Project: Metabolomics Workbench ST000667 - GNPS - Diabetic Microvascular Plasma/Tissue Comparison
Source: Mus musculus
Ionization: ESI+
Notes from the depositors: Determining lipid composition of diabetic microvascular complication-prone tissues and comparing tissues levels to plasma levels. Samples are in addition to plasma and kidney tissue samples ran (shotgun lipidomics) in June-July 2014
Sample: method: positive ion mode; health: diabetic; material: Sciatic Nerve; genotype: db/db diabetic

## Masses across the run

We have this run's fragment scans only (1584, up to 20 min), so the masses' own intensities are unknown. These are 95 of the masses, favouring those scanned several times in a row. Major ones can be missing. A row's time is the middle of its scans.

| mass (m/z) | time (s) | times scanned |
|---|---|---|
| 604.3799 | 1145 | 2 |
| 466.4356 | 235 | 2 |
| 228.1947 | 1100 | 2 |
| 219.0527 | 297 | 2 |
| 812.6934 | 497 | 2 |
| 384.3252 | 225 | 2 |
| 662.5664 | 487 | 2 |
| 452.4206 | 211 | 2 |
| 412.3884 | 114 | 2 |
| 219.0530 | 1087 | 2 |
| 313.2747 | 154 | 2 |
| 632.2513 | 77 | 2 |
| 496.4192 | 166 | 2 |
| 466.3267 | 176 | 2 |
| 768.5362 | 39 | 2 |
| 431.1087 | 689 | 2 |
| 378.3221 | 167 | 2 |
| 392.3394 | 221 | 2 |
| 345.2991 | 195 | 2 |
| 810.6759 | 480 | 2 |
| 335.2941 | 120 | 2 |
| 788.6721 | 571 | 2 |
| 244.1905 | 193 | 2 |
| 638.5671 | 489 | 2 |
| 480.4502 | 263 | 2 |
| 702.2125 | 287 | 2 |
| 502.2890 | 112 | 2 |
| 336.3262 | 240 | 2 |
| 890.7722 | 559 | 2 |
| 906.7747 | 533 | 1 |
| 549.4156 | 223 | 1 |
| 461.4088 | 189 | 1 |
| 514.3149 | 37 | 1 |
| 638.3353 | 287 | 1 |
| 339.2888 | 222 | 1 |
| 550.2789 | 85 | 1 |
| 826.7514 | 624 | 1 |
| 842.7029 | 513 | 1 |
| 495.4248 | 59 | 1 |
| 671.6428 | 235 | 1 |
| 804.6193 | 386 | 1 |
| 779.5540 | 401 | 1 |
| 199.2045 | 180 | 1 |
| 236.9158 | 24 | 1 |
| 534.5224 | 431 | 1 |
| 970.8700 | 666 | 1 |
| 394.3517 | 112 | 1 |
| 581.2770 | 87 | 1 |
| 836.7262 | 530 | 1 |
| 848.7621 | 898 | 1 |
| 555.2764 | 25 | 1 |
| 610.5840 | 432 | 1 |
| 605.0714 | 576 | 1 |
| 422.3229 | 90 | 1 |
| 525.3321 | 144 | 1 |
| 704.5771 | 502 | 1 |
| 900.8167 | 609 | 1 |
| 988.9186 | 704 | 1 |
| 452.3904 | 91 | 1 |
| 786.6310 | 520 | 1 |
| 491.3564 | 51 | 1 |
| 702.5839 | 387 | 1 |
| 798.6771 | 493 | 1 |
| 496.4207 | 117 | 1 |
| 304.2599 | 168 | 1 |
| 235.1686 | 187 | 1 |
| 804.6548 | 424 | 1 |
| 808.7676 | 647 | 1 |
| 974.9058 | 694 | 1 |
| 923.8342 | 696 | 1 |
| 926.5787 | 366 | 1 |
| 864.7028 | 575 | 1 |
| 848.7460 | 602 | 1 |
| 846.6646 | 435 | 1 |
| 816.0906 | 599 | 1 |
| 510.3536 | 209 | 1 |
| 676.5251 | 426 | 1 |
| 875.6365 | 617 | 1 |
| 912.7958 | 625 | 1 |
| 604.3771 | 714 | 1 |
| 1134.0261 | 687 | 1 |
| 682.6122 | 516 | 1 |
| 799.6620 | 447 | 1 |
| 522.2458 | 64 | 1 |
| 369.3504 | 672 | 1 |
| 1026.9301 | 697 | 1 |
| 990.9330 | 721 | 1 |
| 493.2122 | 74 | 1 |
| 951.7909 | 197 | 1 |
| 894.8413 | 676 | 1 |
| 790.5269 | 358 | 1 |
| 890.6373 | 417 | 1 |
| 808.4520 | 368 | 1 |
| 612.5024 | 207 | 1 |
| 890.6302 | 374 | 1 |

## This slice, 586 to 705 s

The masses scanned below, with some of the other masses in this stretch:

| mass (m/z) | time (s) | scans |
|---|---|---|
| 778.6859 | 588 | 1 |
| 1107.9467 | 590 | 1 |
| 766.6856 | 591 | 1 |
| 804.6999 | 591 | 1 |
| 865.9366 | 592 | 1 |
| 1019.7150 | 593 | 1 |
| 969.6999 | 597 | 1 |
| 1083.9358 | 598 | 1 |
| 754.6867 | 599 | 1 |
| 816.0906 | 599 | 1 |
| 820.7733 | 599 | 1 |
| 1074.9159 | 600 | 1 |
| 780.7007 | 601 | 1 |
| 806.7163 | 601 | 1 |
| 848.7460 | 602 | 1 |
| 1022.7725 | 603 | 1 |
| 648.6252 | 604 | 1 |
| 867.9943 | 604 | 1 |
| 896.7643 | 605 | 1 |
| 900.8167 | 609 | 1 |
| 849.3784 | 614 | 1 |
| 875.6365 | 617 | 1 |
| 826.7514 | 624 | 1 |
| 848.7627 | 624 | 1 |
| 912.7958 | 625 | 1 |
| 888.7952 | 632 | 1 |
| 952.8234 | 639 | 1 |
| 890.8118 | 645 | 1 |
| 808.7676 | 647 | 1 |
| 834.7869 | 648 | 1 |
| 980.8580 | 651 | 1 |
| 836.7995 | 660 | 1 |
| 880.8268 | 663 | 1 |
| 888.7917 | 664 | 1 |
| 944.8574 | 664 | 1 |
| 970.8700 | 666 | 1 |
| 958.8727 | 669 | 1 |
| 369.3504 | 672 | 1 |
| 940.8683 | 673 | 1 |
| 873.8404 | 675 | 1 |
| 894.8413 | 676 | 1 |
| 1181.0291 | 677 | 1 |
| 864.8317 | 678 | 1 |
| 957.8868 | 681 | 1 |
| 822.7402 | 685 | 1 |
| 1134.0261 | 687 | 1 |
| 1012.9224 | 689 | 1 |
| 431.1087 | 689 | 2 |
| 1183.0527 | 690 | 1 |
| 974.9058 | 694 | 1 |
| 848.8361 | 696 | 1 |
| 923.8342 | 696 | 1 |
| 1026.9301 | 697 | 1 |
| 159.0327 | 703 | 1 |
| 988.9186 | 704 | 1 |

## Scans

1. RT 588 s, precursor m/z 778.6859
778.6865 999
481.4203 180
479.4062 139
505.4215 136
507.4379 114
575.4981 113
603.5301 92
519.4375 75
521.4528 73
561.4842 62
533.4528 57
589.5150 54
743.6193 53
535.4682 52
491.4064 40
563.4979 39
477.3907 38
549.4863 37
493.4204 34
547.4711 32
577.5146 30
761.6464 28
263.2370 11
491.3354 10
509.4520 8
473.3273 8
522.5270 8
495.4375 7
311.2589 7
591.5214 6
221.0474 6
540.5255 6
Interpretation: Assigned product ions: 549.4863 C35H65O4+, 547.4711 C35H63O4+, 507.4379 C32H59O4+, 263.2370 C18H31O+. triacylglycerol; TG 45:2; C48H88O6; [M+NH4]+. Sum composition; the individual chains are not resolved.

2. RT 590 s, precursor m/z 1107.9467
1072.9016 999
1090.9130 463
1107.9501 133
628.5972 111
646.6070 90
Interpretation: Best ion formula, uncertain: C66H127N2O10+. Another ion of the same compound would help confirm this.

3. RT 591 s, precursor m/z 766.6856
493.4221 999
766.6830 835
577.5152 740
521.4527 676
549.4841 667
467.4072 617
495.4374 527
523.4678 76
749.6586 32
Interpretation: [M+NH4]+ of TG 44:1, C47H88O6 (rule-based lipid annotation). Only the total of carbons and double bonds is known.

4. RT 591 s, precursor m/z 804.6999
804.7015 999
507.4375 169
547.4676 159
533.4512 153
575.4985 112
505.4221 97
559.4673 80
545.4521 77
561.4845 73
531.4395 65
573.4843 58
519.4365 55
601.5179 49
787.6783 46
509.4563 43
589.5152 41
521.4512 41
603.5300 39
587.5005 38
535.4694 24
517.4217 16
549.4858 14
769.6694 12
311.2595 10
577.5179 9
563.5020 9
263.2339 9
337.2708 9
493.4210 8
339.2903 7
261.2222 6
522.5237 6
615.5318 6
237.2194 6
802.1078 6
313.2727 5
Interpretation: Peaks explained: 561.4845 C36H65O4+, 531.4395 C34H59O4+, 505.4221 C32H57O4+. Lipid: TG 47:3 (C50H90O6, [M+NH4]+). Only the total of carbons and double bonds is known.

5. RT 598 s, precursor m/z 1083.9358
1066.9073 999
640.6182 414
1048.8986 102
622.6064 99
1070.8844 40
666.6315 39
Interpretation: Best ion formula, uncertain: C64H127N2O10+. Another ion of the same compound would help confirm this.

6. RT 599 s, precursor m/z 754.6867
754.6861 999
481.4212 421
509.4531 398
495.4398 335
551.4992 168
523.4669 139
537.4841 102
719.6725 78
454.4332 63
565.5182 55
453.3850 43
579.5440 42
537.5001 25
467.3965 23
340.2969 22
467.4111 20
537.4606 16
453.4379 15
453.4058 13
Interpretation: Peaks explained: 565.5182 C36H69O4+, 495.4398 C31H59O4+, 467.4111 C29H55O4+. Level 3: TG 43:0 | C46H88O6 | [M+NH4]+. Only the total of carbons and double bonds is known.

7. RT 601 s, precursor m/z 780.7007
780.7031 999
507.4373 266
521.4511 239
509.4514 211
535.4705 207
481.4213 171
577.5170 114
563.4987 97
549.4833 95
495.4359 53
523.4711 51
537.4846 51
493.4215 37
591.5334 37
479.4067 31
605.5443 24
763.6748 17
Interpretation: Assigned ions: 591.5334 C38H71O4+, 577.5170 C37H69O4+, 537.4846 C34H65O4+, 535.4705 C34H63O4+, 523.4711 C33H63O4+, 479.4067 C30H55O4+. Lipid: TG 45:1 (C48H90O6, [M+NH4]+). Sum composition; the individual chains are not resolved.

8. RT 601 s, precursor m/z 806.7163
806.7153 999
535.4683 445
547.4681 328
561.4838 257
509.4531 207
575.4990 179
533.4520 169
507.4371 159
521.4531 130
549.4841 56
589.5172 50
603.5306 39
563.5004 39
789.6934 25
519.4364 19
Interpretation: Assigned ions: 589.5172 C38H69O4+, 563.5004 C36H67O4+. Level 3: TG 47:2 | C50H92O6 | [M+NH4]+.

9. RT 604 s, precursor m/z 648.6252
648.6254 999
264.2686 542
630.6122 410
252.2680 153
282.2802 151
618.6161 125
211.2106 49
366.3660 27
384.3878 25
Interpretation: Fragment formulas: 264.2686 C18H34N+, 252.2680 C17H34N+. The fragments point to ceramide: Cer 18:1;O2/24:1, C42H81NO3, [M+H]+.

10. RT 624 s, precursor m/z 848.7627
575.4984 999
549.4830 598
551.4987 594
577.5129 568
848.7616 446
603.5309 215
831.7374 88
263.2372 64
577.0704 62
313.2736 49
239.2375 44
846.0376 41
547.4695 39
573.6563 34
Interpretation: Best ion formula, uncertain: C53H100NO6+. The selected precursor is its M+2 isotope peak.

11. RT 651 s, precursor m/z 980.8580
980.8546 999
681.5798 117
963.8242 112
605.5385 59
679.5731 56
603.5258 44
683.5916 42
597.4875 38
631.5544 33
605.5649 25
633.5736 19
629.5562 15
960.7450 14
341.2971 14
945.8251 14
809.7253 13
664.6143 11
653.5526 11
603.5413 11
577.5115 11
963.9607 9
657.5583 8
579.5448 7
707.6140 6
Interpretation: Assigned product ions: 681.5798 C45H77O4+, 629.5562 C41H73O4+, 605.5649 C43H73O+, 597.4875 C39H65O4+. Formula only (level 4): ion C63H114NO6+; adduct uncertain.

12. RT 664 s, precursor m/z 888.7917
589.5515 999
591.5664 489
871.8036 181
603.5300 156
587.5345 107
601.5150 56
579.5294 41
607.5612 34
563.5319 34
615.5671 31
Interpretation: Best ion formula, uncertain: C56H106NO6+.

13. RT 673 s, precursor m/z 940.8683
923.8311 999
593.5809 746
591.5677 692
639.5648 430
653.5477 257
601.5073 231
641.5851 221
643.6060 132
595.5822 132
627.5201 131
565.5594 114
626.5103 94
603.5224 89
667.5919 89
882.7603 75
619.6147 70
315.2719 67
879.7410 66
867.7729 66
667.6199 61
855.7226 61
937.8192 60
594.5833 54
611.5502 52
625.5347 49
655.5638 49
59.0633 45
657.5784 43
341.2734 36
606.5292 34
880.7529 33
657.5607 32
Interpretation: Fragment formulas: 643.6060 C43H79O3+, 641.5851 C43H77O3+, 591.5677 C39H75O3+. The ion is C61H114NO5+.

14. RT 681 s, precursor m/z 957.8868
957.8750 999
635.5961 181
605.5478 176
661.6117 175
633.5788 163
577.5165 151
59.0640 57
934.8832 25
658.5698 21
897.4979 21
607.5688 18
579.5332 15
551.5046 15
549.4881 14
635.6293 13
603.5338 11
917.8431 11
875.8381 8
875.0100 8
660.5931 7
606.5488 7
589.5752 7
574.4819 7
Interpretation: Best ion formula, uncertain: C61H117N2O5+. Another ion of the same compound would help confirm this.

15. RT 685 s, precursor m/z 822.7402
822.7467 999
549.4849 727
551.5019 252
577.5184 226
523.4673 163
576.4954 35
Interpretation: Best ion formula, uncertain: C51H98NO6+.

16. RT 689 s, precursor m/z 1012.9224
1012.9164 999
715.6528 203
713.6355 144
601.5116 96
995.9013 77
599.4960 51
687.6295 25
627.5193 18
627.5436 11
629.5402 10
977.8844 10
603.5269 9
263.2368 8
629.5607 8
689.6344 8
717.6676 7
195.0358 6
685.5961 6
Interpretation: Neutral losses: NH3 to 995.9013. Formula: undetermined. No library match. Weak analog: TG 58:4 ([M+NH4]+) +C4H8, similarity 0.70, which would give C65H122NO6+.

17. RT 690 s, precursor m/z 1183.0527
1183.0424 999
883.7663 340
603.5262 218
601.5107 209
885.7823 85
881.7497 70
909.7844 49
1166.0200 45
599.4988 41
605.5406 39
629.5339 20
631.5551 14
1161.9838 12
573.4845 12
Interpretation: The ion is C75H140NO8+.

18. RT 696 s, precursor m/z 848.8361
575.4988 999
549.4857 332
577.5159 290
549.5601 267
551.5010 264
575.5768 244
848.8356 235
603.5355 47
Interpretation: Best ion formula, uncertain: C55H110NO4+. Another ion of the same compound would help confirm this.

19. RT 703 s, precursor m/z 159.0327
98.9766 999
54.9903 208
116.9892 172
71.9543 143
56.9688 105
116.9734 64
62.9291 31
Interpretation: Reads as inorganic or metal-containing ion.

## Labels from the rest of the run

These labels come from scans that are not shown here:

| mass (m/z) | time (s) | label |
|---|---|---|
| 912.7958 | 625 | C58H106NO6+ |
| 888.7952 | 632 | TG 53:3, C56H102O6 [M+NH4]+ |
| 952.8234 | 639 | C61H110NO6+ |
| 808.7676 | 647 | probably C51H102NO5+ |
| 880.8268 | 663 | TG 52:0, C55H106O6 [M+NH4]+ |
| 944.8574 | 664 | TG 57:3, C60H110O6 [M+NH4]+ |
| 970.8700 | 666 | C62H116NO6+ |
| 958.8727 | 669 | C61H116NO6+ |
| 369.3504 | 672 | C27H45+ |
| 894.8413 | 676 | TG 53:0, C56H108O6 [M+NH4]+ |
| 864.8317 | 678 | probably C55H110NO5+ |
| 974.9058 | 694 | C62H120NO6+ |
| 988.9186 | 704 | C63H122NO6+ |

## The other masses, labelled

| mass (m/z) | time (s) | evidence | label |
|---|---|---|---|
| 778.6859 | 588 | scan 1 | TG 45:2, C48H88O6 [M+NH4]+ |
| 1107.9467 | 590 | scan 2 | tentatively C66H127N2O10+ |
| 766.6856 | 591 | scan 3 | TG 44:1, C47H88O6 [M+NH4]+ |
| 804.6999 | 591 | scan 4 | TG 47:3, C50H90O6 [M+NH4]+ |
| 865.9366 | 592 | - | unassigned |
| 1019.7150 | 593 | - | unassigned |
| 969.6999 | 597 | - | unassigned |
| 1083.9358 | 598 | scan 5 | tentatively C64H127N2O10+ |
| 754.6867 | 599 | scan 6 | TG 43:0, C46H88O6 [M+NH4]+ |
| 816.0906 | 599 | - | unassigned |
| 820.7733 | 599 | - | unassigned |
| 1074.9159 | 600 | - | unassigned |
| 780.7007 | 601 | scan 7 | TG 45:1, C48H90O6 [M+NH4]+ |
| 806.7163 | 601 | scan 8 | TG 47:2, C50H92O6 [M+NH4]+ |
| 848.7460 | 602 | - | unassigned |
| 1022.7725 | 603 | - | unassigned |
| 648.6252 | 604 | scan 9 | Cer 18:1;O2/24:1, C42H81NO3 [M+H]+ |
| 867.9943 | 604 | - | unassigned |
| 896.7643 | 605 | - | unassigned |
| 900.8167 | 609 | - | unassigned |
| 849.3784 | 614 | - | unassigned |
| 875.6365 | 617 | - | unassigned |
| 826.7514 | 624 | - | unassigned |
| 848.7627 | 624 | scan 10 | perhaps an isotope peak of C53H100NO6+ |
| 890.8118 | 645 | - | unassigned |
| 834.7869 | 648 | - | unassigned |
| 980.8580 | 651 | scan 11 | C63H114NO6+ |
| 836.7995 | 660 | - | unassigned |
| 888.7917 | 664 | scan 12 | tentatively C56H106NO6+ |
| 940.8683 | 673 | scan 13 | probably C61H114NO5+ |
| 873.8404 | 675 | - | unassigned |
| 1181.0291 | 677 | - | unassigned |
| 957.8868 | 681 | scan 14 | tentatively C61H117N2O5+ |
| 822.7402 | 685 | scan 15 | perhaps an isotope peak of C51H98NO6+ |
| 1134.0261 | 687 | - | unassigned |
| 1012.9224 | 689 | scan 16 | unassigned |
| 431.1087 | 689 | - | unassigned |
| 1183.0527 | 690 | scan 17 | probably C75H140NO8+ |
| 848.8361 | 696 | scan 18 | tentatively C55H110NO4+ |
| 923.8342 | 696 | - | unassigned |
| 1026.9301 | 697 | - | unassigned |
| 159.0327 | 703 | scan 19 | probably an inorganic or metal-containing ion |